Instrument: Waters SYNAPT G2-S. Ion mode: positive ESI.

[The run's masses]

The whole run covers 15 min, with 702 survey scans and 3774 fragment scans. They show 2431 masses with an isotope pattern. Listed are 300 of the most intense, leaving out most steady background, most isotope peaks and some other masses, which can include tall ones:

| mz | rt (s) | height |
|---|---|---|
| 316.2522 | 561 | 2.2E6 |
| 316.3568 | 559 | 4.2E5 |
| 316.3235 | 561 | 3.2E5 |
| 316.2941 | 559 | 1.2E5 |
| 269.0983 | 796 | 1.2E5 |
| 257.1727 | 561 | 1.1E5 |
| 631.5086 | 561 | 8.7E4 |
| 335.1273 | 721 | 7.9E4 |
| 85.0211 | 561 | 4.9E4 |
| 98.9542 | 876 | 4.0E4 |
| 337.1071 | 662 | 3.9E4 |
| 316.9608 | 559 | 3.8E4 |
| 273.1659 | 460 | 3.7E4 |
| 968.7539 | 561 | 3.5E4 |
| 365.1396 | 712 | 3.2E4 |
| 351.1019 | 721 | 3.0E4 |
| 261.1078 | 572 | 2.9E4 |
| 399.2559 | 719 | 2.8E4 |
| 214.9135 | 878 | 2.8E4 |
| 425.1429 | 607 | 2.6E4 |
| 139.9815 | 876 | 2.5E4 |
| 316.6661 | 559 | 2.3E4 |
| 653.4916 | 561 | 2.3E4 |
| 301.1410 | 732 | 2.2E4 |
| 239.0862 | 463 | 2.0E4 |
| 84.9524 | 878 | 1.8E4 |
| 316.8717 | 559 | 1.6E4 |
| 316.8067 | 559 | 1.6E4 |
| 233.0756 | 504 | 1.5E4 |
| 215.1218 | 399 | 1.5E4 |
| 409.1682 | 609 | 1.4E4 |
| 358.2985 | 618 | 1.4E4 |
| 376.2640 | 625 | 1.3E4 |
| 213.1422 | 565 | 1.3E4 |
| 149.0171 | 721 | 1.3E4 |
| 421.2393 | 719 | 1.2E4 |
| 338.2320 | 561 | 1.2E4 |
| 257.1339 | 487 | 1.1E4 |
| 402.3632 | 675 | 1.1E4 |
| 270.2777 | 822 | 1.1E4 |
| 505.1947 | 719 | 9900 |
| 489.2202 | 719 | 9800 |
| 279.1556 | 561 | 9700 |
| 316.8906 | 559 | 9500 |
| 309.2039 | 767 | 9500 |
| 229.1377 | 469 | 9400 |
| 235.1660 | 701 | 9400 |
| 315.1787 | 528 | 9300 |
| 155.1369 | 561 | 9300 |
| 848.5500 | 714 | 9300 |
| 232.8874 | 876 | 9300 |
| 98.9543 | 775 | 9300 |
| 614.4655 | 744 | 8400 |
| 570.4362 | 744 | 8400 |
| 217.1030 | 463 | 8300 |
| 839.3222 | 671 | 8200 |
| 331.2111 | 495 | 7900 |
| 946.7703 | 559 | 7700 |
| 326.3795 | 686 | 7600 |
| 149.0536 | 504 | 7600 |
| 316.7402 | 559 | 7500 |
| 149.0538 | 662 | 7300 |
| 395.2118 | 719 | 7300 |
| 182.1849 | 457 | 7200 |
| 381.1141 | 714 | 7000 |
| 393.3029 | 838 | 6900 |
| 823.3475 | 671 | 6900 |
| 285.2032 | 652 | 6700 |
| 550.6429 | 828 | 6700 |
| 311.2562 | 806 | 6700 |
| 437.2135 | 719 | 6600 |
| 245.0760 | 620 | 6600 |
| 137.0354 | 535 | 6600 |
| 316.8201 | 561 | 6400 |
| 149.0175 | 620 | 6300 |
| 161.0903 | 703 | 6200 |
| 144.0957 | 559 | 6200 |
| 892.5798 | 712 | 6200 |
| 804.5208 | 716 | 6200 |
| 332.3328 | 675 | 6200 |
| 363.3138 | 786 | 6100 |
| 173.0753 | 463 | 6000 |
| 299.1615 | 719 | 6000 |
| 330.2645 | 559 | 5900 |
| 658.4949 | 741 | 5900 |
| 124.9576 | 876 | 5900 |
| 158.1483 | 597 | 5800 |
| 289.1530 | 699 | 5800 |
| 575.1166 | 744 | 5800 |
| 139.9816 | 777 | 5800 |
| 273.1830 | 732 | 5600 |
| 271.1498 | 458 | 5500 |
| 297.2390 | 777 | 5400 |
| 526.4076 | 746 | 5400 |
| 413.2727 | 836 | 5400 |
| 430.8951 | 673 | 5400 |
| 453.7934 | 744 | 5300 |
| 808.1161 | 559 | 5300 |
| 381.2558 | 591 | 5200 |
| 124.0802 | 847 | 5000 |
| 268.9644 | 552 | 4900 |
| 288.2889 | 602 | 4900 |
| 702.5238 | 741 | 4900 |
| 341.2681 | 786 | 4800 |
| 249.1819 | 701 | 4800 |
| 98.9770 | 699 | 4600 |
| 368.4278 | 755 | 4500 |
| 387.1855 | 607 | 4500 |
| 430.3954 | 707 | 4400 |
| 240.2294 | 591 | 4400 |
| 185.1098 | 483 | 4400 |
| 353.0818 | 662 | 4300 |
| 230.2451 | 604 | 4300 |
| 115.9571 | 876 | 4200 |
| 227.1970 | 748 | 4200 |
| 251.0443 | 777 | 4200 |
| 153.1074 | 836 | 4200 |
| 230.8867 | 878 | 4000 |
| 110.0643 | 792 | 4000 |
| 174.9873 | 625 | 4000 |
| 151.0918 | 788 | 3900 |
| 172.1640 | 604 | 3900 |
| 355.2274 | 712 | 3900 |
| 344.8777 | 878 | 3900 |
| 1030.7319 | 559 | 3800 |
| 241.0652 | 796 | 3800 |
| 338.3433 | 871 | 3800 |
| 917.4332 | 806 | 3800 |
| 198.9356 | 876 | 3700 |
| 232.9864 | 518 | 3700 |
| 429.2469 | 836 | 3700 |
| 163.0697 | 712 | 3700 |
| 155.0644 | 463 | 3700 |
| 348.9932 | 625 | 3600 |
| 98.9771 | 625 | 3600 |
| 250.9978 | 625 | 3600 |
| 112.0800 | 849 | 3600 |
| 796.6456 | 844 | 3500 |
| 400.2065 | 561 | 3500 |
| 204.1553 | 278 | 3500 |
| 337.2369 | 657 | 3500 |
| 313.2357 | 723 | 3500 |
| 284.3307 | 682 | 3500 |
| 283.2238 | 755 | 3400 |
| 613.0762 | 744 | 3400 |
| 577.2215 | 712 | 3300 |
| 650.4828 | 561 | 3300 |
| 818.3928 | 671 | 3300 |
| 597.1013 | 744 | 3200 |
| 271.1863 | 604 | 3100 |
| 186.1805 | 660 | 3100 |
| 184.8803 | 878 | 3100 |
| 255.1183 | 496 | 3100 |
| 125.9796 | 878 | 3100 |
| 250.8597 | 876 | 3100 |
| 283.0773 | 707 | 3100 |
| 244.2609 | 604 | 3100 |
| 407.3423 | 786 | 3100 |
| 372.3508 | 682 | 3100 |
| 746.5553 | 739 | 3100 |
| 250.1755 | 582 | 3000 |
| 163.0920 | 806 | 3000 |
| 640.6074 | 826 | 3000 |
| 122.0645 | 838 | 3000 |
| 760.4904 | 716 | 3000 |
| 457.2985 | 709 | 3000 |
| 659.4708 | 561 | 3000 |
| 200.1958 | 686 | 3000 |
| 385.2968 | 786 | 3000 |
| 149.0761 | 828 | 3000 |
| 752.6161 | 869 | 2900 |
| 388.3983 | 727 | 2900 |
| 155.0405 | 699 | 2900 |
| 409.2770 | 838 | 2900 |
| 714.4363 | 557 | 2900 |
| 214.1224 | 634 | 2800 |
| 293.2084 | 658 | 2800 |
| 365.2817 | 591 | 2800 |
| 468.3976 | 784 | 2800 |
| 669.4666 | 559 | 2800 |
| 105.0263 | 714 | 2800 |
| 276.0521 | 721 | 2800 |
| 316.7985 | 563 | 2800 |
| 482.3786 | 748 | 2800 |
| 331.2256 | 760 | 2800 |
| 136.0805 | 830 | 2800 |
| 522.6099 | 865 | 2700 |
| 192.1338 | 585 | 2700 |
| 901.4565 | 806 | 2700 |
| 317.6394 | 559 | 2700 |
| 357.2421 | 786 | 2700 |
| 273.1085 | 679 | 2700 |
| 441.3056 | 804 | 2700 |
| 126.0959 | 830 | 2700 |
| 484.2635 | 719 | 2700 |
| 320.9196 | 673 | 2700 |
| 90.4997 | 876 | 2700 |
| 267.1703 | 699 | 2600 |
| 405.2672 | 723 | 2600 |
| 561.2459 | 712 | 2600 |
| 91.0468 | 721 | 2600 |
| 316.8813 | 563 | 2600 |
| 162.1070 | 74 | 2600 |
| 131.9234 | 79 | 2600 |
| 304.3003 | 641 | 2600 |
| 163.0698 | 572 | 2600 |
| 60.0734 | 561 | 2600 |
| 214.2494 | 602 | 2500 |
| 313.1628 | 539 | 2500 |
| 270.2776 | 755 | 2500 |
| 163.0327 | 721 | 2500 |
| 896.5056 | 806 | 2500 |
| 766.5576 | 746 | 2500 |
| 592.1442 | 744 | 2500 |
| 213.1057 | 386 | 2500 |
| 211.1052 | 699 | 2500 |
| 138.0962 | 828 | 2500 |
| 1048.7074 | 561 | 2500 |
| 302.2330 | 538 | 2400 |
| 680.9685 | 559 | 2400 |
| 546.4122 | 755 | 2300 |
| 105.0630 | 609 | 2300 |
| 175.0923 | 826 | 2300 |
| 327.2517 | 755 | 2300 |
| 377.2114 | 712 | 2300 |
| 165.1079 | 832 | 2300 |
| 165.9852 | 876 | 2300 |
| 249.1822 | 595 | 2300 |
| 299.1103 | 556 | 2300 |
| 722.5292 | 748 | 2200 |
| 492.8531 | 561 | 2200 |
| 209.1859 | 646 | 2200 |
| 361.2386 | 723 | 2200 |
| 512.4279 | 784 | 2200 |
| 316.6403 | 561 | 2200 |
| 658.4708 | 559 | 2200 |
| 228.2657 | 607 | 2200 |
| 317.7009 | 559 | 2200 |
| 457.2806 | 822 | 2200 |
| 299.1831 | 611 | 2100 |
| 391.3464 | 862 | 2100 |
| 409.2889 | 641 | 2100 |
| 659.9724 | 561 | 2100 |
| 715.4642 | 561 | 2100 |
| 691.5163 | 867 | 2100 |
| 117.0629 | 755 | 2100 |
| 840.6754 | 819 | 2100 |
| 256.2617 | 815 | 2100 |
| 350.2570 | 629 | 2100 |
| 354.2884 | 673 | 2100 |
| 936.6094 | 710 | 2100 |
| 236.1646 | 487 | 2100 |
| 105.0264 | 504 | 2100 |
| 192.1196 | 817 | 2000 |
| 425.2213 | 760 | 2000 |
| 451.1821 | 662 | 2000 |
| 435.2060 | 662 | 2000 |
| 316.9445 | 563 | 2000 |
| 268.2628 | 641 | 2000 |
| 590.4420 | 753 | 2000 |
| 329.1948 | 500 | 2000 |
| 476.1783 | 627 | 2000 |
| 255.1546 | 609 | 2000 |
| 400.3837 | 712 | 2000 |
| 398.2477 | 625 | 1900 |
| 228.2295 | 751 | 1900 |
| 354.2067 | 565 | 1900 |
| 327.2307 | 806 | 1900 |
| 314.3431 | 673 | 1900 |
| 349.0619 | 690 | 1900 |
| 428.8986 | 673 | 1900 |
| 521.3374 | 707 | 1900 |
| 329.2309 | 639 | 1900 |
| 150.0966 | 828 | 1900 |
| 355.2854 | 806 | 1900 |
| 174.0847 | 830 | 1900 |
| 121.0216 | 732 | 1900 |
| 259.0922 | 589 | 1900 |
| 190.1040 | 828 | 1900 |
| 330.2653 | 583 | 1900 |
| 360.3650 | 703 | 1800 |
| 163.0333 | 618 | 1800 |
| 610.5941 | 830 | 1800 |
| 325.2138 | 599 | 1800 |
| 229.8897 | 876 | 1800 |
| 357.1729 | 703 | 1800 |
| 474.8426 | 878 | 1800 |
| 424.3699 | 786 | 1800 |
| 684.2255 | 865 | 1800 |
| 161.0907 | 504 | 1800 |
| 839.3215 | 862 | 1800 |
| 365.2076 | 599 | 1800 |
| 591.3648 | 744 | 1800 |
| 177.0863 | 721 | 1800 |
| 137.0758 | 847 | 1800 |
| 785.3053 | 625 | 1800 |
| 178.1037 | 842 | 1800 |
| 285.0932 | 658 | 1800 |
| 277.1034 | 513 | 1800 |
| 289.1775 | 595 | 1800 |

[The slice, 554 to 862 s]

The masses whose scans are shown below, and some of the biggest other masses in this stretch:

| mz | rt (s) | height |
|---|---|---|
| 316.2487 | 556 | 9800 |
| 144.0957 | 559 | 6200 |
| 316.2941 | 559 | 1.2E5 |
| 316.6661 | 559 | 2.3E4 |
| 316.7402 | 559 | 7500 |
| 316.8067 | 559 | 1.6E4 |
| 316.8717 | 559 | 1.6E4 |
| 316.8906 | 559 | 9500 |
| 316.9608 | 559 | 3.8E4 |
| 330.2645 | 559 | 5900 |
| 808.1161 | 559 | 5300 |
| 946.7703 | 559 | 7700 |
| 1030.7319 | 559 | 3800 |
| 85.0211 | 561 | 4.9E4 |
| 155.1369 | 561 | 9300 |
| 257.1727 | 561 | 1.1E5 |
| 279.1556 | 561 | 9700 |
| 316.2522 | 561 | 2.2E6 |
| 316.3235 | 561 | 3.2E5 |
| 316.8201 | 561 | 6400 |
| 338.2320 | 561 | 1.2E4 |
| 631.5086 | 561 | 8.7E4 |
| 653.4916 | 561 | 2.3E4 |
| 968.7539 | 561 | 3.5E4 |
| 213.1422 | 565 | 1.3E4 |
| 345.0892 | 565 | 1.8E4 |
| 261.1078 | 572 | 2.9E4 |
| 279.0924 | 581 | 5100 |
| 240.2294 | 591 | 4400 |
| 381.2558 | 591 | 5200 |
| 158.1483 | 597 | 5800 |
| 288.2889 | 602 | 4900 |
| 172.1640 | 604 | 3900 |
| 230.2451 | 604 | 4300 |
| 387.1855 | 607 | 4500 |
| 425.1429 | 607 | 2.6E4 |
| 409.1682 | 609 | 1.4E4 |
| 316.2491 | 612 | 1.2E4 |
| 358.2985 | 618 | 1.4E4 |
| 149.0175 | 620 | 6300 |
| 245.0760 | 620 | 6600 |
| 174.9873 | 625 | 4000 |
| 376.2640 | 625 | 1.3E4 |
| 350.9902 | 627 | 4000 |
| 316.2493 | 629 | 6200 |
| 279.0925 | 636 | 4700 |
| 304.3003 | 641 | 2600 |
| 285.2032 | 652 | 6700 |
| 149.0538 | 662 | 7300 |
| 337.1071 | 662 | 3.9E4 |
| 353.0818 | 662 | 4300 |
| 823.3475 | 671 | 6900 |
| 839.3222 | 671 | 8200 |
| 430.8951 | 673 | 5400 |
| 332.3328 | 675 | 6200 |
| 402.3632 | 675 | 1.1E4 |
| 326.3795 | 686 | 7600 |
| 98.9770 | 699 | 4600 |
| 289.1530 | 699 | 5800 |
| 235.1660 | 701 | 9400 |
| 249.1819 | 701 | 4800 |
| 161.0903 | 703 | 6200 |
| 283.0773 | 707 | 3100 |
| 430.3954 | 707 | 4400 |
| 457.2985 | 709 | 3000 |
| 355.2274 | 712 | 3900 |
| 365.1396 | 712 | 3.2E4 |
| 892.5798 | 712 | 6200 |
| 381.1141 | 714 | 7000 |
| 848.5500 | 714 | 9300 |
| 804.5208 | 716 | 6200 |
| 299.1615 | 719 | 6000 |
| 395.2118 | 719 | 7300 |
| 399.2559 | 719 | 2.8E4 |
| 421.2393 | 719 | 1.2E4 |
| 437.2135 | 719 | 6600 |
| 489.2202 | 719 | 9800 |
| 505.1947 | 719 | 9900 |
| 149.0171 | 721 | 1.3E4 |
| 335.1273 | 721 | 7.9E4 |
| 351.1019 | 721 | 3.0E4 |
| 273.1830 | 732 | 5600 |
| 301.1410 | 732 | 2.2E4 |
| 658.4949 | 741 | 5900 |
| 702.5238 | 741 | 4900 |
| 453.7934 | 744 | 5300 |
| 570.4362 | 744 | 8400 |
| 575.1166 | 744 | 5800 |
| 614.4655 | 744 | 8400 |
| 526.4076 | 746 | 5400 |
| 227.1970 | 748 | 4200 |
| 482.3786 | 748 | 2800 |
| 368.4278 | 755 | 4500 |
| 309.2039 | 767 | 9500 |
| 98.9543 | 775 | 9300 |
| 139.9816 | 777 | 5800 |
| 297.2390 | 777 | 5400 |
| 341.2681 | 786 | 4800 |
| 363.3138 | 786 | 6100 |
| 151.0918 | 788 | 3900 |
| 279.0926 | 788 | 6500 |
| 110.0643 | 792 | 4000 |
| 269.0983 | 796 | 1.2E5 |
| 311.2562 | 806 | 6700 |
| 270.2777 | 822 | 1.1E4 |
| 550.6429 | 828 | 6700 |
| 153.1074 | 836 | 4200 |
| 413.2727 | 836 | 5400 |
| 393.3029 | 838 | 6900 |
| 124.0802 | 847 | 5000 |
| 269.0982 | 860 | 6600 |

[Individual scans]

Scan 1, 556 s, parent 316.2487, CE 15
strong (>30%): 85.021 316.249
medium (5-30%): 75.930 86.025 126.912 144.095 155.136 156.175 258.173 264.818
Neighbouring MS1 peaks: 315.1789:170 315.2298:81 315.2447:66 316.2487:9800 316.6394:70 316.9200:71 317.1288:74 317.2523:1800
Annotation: Not annotated.

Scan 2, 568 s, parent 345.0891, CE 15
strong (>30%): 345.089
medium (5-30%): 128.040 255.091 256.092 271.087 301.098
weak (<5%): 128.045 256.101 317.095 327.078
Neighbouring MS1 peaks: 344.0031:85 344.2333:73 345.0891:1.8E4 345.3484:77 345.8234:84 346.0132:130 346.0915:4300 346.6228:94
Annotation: Formula candidates: C17H17N2O4S+, score 0.61. If right, neutral C17H16N2O4S, [M+H]+. If C17H17N2O4S+: assigned ions: 327.078 C17H15N2O3S+, 317.095 C16H17N2O3S+, 301.098 C16H17N2O2S+, 271.087 C15H15N2OS+. Losses from the precursor: H2O to 327.078, CO to 317.095, CO2 to 301.098, C2H2O3 to 271.087.

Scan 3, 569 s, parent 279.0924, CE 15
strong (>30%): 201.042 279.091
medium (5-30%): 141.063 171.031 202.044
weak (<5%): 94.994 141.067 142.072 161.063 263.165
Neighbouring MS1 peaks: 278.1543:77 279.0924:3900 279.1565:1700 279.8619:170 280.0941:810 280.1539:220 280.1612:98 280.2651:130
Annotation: [M+H]+ of C18H15OP, probably Triphenylphosphine oxide, O=P(c1ccccc1)(c1ccccc1)c1ccccc1. Much of the strong signal is not assigned to this ion.

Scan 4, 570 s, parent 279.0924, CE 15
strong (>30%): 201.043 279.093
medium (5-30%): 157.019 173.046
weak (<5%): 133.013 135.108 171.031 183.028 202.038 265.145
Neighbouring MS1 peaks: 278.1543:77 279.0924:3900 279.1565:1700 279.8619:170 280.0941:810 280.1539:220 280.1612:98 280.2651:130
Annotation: Composition C18H16OP+; not identified further. A better scan would help confirm this. Much of the strong signal is not assigned to this ion.

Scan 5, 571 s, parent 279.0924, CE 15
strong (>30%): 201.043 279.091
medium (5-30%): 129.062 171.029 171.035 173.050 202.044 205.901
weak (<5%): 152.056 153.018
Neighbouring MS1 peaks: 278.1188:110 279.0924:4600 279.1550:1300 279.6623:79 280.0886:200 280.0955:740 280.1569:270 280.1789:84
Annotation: [M+H]+ of C18H15OP, probably Triphenylphosphine oxide, O=P(c1ccccc1)(c1ccccc1)c1ccccc1. Much of the strong signal is not assigned to this ion.

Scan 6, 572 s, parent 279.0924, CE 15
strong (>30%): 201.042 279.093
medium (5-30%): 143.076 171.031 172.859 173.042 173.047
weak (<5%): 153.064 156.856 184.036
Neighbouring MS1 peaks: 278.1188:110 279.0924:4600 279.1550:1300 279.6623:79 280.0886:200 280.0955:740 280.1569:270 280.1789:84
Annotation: Tentatively Triphenylphosphine oxide, O=P(c1ccccc1)(c1ccccc1)c1ccccc1 (C18H15OP, [M+H]+). Much of the strong signal is not assigned to this ion.

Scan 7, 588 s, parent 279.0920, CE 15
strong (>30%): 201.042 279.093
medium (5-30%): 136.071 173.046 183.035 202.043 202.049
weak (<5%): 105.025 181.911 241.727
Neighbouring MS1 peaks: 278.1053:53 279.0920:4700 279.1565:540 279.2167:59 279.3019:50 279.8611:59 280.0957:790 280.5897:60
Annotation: Composition C18H16OP+; not identified further. A better scan would help confirm this. Much of the strong signal is not assigned to this ion.

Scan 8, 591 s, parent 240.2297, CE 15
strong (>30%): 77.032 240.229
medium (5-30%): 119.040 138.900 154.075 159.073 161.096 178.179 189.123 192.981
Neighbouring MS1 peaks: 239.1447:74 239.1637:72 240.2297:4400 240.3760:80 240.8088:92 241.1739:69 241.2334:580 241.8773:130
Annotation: Best ion formula, uncertain: C15H30NO+. Possibly formed in the source.

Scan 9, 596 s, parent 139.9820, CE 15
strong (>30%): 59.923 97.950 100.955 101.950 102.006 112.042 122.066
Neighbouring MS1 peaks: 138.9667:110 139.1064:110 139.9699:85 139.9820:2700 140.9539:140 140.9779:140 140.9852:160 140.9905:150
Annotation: Likely inorganic or metal-containing ion. A better scan would help confirm this.

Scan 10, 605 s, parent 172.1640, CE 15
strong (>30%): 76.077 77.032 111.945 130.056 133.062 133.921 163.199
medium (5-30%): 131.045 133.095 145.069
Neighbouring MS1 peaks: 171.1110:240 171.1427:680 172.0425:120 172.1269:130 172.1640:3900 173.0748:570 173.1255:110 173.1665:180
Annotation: Unknown.

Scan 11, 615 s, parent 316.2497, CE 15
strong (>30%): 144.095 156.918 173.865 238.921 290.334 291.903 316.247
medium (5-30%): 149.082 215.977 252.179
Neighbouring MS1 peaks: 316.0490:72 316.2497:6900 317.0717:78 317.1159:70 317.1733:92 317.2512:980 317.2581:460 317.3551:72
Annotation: No confident match or formula.

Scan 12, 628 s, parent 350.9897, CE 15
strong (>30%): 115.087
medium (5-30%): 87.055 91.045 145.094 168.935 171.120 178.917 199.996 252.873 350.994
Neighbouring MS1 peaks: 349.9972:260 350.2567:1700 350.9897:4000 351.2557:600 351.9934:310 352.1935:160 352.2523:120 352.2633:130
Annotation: No confident match or formula.

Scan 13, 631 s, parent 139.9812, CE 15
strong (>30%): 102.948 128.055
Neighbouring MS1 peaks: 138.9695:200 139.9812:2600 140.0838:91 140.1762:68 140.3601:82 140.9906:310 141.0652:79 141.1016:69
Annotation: Likely inorganic or metal-containing ion. A better scan would help confirm this.

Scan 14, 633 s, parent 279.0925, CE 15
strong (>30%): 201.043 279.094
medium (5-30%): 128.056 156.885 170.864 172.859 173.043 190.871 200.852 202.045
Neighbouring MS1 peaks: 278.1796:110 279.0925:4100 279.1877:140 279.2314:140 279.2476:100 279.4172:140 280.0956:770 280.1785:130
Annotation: Composition C18H16OP+; not identified further. Much of the strong signal is not assigned to this ion.

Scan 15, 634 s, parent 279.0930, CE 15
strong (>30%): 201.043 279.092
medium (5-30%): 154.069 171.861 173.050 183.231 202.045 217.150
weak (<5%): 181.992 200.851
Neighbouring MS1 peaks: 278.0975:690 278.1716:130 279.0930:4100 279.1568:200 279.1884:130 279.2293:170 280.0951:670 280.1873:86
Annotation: Composition C18H16OP+; not identified further. Much of the strong signal is not assigned to this ion.

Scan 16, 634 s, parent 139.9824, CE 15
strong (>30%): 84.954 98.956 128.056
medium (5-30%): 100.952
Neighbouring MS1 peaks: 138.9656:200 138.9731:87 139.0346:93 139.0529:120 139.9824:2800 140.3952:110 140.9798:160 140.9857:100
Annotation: Likely inorganic or metal-containing ion. A better scan would help confirm this.

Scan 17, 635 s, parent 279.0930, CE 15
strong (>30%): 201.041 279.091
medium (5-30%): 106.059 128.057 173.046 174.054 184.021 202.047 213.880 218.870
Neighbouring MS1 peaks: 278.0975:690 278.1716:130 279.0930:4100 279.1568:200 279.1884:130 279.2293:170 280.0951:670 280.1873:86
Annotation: Composition C18H16OP+; not identified further. Much of the strong signal is not assigned to this ion.

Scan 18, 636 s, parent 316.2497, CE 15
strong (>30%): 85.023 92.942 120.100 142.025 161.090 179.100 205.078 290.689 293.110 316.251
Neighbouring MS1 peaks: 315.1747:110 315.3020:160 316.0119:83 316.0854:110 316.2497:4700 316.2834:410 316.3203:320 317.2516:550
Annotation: No confident match or formula.

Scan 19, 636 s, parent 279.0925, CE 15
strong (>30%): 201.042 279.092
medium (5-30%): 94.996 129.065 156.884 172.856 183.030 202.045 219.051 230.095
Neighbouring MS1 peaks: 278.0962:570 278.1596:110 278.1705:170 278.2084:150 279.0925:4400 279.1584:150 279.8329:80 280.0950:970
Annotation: Composition C18H16OP+; not identified further. Much of the strong signal is not assigned to this ion.

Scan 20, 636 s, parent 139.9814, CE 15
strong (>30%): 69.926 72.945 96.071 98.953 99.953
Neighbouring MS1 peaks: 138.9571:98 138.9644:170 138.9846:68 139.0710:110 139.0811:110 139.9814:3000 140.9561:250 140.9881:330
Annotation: Likely inorganic or metal-containing ion. A better scan would help confirm this.

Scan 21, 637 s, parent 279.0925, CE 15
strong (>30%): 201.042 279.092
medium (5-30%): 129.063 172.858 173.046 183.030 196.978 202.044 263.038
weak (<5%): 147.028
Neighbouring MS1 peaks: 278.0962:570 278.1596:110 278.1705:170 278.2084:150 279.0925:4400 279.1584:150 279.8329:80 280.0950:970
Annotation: Composition C18H16OP+; not identified further. Much of the strong signal is not assigned to this ion.

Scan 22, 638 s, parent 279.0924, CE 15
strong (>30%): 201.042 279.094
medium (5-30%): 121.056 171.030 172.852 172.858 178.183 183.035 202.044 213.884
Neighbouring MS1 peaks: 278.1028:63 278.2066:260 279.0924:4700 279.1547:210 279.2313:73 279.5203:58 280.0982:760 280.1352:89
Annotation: Composition C18H16OP+; not identified further. Much of the strong signal is not assigned to this ion.

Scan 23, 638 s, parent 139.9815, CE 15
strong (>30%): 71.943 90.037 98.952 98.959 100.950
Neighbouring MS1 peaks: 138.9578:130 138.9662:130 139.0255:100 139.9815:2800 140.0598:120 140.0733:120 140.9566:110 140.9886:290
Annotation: Likely inorganic or metal-containing ion. A better scan would help confirm this.

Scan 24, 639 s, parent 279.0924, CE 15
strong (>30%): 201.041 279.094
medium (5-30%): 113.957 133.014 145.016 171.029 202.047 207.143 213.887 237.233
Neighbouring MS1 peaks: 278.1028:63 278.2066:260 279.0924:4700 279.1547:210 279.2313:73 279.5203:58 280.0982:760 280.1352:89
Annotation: Best ion formula, uncertain: C18H16OP+. Much of the strong signal is not assigned to this ion.

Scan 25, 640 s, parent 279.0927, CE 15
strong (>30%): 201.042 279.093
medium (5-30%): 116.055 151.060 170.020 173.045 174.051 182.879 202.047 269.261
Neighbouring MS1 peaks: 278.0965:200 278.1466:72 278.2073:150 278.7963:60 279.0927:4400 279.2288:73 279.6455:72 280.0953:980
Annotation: Best ion formula, uncertain: C18H16OP+. Much of the strong signal is not assigned to this ion.

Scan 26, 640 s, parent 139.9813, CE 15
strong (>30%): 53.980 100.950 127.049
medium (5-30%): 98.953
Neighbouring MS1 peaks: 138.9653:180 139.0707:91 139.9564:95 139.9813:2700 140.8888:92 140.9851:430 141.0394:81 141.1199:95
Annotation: Likely inorganic or metal-containing ion. A better scan would help confirm this.

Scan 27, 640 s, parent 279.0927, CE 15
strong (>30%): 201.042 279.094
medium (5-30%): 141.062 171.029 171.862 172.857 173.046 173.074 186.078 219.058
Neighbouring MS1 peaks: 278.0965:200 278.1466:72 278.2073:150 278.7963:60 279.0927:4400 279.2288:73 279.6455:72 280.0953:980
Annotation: Composition C18H16OP+; not identified further. Much of the strong signal is not assigned to this ion.

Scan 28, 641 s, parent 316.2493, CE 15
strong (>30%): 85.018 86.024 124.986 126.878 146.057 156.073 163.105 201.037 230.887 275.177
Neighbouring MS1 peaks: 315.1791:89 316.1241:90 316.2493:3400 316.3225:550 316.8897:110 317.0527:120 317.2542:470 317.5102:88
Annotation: Unassigned.

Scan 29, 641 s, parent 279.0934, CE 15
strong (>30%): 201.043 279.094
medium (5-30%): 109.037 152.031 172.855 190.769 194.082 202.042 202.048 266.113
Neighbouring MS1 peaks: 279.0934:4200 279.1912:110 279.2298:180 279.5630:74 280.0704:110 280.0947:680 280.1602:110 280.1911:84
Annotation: Best ion formula, uncertain: C18H16OP+. Much of the strong signal is not assigned to this ion.

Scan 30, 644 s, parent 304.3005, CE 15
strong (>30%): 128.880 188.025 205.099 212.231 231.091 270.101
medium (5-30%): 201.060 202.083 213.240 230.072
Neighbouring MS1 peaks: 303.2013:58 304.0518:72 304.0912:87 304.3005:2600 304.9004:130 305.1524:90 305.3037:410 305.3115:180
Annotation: Composition C21H38N+; not identified further. A better scan would help confirm this. Much of the strong signal is not assigned to this ion.

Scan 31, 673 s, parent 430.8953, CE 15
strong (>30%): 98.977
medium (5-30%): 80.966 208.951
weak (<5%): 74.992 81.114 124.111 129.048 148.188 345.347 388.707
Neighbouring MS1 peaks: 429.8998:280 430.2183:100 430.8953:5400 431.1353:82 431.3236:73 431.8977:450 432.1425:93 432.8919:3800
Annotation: Likely inorganic or metal-containing ion. A better scan would help confirm this.

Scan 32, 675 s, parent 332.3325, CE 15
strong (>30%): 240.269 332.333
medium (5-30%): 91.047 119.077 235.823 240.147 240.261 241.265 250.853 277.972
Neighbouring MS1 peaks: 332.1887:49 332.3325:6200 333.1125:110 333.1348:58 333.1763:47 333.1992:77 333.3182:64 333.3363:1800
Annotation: Composition C23H42N+; not identified further. A better scan would help confirm this.

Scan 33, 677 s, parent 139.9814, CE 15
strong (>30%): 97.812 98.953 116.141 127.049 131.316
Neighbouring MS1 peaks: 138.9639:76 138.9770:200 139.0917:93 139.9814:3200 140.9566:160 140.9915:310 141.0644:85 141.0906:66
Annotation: Likely inorganic or metal-containing ion. A better scan would help confirm this.

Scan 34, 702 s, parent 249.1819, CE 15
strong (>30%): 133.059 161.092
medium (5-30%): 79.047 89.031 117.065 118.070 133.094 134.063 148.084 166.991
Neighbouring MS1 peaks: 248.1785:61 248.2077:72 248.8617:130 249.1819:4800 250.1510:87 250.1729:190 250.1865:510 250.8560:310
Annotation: Formula candidates: C11H25N2O4+, score 0.09.

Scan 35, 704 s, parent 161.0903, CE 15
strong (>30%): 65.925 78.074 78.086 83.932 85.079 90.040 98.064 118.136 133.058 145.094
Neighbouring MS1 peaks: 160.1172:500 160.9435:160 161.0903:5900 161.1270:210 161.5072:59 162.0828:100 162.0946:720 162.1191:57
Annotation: Best ion formula, uncertain: C6H13N2O3+. A better scan would help confirm this. Much of the strong signal is not assigned to this ion.

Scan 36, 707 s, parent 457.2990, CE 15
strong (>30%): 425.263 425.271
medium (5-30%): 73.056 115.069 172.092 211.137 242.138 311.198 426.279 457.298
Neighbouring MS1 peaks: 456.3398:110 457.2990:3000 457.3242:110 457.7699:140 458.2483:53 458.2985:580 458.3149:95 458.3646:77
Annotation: Losses from the precursor: CH4O to 425.271.

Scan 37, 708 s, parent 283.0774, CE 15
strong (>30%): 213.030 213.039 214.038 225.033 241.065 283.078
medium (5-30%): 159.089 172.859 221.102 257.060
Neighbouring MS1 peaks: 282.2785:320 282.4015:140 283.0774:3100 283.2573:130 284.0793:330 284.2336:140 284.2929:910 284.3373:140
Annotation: Losses from the precursor: C2H2O to 241.065.

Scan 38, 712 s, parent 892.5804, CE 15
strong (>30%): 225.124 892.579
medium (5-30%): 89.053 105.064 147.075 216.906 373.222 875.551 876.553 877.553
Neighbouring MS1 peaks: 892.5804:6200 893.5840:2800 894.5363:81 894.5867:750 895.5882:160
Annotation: Losses from the precursor: NH3 to 875.551.

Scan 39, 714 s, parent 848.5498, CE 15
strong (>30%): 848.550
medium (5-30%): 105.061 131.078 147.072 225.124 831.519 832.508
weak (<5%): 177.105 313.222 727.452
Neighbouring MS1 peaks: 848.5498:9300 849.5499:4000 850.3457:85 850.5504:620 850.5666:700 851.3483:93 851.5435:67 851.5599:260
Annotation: Losses from the precursor: NH3 to 831.519.

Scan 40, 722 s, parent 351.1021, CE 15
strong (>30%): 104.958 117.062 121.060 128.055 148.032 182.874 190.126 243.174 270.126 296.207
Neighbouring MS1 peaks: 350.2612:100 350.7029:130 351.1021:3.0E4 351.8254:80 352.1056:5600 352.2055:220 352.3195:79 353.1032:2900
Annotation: No confident match or formula.

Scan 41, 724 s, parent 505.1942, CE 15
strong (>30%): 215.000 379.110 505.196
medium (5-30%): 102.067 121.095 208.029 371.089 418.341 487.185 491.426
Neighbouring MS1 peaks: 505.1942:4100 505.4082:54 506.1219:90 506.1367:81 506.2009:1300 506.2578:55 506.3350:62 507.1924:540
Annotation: Losses from the precursor: H2O to 487.185.

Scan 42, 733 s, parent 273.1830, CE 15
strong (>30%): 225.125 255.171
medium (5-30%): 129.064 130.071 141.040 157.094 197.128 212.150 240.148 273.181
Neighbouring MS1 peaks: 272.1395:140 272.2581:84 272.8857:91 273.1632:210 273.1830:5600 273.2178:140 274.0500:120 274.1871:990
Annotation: [M+H]+ of C18H24O2; probably Galaxolidone, CC1COC(=O)c2cc3c(cc21)C(C)(C)C(C)C3(C)C or a near isomer.
Candidates for C18H24O2 [M+H]+, with the chance of each:
- Galaxolidone, CC1COC(=O)c2cc3c(cc21)C(C)(C)C(C)C3(C)C (0.43)
- not listed (0.57)
Peak assignments:
- 273.181 = C18H25O2+ (precursor)
- 255.171 = C18H23O+ (loss of H2O)
- 225.125 = C16H17O+

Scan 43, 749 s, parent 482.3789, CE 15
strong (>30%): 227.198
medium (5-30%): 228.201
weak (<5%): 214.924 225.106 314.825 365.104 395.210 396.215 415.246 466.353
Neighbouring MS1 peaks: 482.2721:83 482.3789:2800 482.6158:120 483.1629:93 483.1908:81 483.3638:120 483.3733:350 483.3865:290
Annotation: Formula candidates: C28H52NO5+, score 0.18.

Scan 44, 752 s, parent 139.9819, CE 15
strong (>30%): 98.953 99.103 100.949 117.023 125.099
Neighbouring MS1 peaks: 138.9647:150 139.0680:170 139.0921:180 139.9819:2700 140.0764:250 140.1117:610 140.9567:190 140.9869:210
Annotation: Likely inorganic or metal-containing ion. A better scan would help confirm this.

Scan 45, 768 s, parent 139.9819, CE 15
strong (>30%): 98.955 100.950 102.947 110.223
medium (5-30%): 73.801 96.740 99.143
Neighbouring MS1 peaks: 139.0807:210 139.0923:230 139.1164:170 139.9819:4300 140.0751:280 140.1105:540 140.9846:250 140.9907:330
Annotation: Likely inorganic or metal-containing ion. A better scan would help confirm this.

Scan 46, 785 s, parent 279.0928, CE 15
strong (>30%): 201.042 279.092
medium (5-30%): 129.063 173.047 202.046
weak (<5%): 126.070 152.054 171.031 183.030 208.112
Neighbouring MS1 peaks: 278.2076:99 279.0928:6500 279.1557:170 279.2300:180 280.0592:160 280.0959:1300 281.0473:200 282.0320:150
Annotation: Tentatively Triphenylphosphine oxide, O=P(c1ccccc1)(c1ccccc1)c1ccccc1 (C18H15OP, [M+H]+). Much of the strong signal is not assigned to this ion.

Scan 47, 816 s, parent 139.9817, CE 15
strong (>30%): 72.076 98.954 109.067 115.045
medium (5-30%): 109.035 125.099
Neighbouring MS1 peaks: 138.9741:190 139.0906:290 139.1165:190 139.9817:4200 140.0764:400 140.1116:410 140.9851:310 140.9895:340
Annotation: Likely inorganic or metal-containing ion. A better scan would help confirm this.

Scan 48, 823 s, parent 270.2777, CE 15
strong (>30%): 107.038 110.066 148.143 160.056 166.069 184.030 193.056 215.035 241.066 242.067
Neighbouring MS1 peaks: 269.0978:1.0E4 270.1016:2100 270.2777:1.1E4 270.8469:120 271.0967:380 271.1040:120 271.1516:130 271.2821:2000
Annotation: Unassigned.

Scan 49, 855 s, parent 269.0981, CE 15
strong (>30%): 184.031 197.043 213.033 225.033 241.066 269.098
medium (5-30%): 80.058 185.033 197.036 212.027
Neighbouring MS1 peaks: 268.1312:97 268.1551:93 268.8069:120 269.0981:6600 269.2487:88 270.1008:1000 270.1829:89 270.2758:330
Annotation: Tentatively 2,4-Diethyl-thioxanthen-9-one, CCc1cc(CC)c2sc3ccccc3c(=O)c2c1 (C17H16OS, [M+H]+).

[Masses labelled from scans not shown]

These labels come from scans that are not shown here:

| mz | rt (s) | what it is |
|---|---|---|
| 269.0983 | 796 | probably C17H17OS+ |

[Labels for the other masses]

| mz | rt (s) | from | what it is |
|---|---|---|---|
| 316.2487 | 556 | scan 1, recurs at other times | unknown (perhaps background, or a peak's tail) |
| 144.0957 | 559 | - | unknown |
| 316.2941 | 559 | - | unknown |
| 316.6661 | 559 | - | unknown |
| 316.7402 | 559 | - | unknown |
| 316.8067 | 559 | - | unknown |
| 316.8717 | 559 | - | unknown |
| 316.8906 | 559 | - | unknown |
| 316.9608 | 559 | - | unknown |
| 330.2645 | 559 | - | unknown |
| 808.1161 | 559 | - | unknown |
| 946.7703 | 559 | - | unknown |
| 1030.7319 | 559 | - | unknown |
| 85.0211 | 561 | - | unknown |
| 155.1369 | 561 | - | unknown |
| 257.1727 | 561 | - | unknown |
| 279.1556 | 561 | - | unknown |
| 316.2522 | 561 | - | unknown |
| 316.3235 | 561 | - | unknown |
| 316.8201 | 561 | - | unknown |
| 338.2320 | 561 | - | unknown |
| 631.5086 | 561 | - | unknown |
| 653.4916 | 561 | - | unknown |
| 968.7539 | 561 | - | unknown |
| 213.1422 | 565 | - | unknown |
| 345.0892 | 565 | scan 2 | unknown |
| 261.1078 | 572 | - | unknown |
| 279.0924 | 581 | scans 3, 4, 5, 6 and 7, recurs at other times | likely Triphenylphosphine oxide, C18H15OP [M+H]+ (the spectrum may be mixed), usually a lab contaminant (perhaps background, or a peak's tail) |
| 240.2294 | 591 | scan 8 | tentatively C15H30NO+ |
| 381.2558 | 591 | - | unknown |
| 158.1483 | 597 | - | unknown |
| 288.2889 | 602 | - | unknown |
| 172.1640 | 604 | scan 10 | unknown |
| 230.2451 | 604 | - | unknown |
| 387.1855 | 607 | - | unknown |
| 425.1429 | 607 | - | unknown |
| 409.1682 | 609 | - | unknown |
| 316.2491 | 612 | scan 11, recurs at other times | unknown (perhaps background, or a peak's tail) |
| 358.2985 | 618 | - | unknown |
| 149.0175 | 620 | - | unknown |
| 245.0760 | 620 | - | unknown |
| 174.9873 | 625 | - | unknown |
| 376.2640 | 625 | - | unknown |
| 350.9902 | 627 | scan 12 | unknown |
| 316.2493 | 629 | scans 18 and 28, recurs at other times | unknown (perhaps background, or a peak's tail) |
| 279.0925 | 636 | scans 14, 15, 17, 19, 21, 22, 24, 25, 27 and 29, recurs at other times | probably C18H16OP+ (the spectrum may be mixed) (perhaps background, or a peak's tail) |
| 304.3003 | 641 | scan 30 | probably C21H38N+ (the spectrum may be mixed) |
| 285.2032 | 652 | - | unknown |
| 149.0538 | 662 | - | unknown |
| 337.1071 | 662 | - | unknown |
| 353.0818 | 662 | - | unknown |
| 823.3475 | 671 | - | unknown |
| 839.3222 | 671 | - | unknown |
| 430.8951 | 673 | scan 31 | probably an inorganic or metal-containing ion |
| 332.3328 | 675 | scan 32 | probably C23H42N+ |
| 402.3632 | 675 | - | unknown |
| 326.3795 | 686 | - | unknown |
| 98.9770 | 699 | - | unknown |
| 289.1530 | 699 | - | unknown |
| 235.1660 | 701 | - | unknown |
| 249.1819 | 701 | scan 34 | unknown |
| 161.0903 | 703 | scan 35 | tentatively C6H13N2O3+ (the spectrum may be mixed) |
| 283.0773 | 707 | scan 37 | unknown |
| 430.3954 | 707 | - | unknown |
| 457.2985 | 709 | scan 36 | unknown |
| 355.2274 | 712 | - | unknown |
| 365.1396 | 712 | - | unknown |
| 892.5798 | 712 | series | probably a PEG-type polymer or detergent, one of a series with steps of C2H4O |
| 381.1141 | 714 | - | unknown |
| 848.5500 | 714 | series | probably a PEG-type polymer or detergent, one of a series with steps of C2H4O |
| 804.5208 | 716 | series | probably a PEG-type polymer or detergent, one of a series with steps of C2H4O |
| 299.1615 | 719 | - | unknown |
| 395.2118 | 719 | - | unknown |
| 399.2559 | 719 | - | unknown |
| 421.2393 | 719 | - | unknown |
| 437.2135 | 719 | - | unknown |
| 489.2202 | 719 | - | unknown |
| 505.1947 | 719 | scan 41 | unknown |
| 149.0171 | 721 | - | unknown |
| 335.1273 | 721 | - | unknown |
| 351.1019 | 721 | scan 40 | unknown |
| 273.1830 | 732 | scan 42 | likely Galaxolidone or an isomer, C18H24O2 [M+H]+, usually a lab contaminant |
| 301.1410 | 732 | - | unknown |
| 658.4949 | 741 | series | probably a PEG-type polymer or detergent, one of a series with steps of C2H4O |
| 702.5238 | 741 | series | probably a PEG-type polymer or detergent, one of a series with steps of C2H4O |
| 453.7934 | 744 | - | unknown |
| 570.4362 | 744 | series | probably a PEG-type polymer or detergent, one of a series with steps of C2H4O |
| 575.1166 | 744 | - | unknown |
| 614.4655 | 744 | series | probably a PEG-type polymer or detergent, one of a series with steps of C2H4O |
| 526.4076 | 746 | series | probably a PEG-type polymer or detergent, one of a series with steps of C2H4O |
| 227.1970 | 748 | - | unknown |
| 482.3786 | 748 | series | probably a PEG-type polymer or detergent, one of a series with steps of C2H4O |
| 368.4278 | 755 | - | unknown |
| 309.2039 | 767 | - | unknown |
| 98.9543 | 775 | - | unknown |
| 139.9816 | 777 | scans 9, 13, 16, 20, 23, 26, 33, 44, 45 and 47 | probably an inorganic or metal-containing ion |
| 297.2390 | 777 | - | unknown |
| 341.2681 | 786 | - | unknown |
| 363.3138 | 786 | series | probably a PEG-type polymer or detergent, one of a series with steps of C2H4O |
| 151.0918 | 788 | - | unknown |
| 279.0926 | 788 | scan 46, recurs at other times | tentatively Triphenylphosphine oxide, C18H15OP [M+H]+ (the spectrum may be mixed), usually a lab contaminant (perhaps background, or a peak's tail) |
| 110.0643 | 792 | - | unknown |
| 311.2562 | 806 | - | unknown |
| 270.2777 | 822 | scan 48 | unknown |
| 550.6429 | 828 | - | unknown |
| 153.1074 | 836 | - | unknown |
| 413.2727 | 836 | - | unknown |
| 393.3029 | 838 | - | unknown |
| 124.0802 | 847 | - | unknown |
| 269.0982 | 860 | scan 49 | tentatively 2,4-Diethyl-thioxanthen-9-one, C17H16OS [M+H]+, usually a lab contaminant |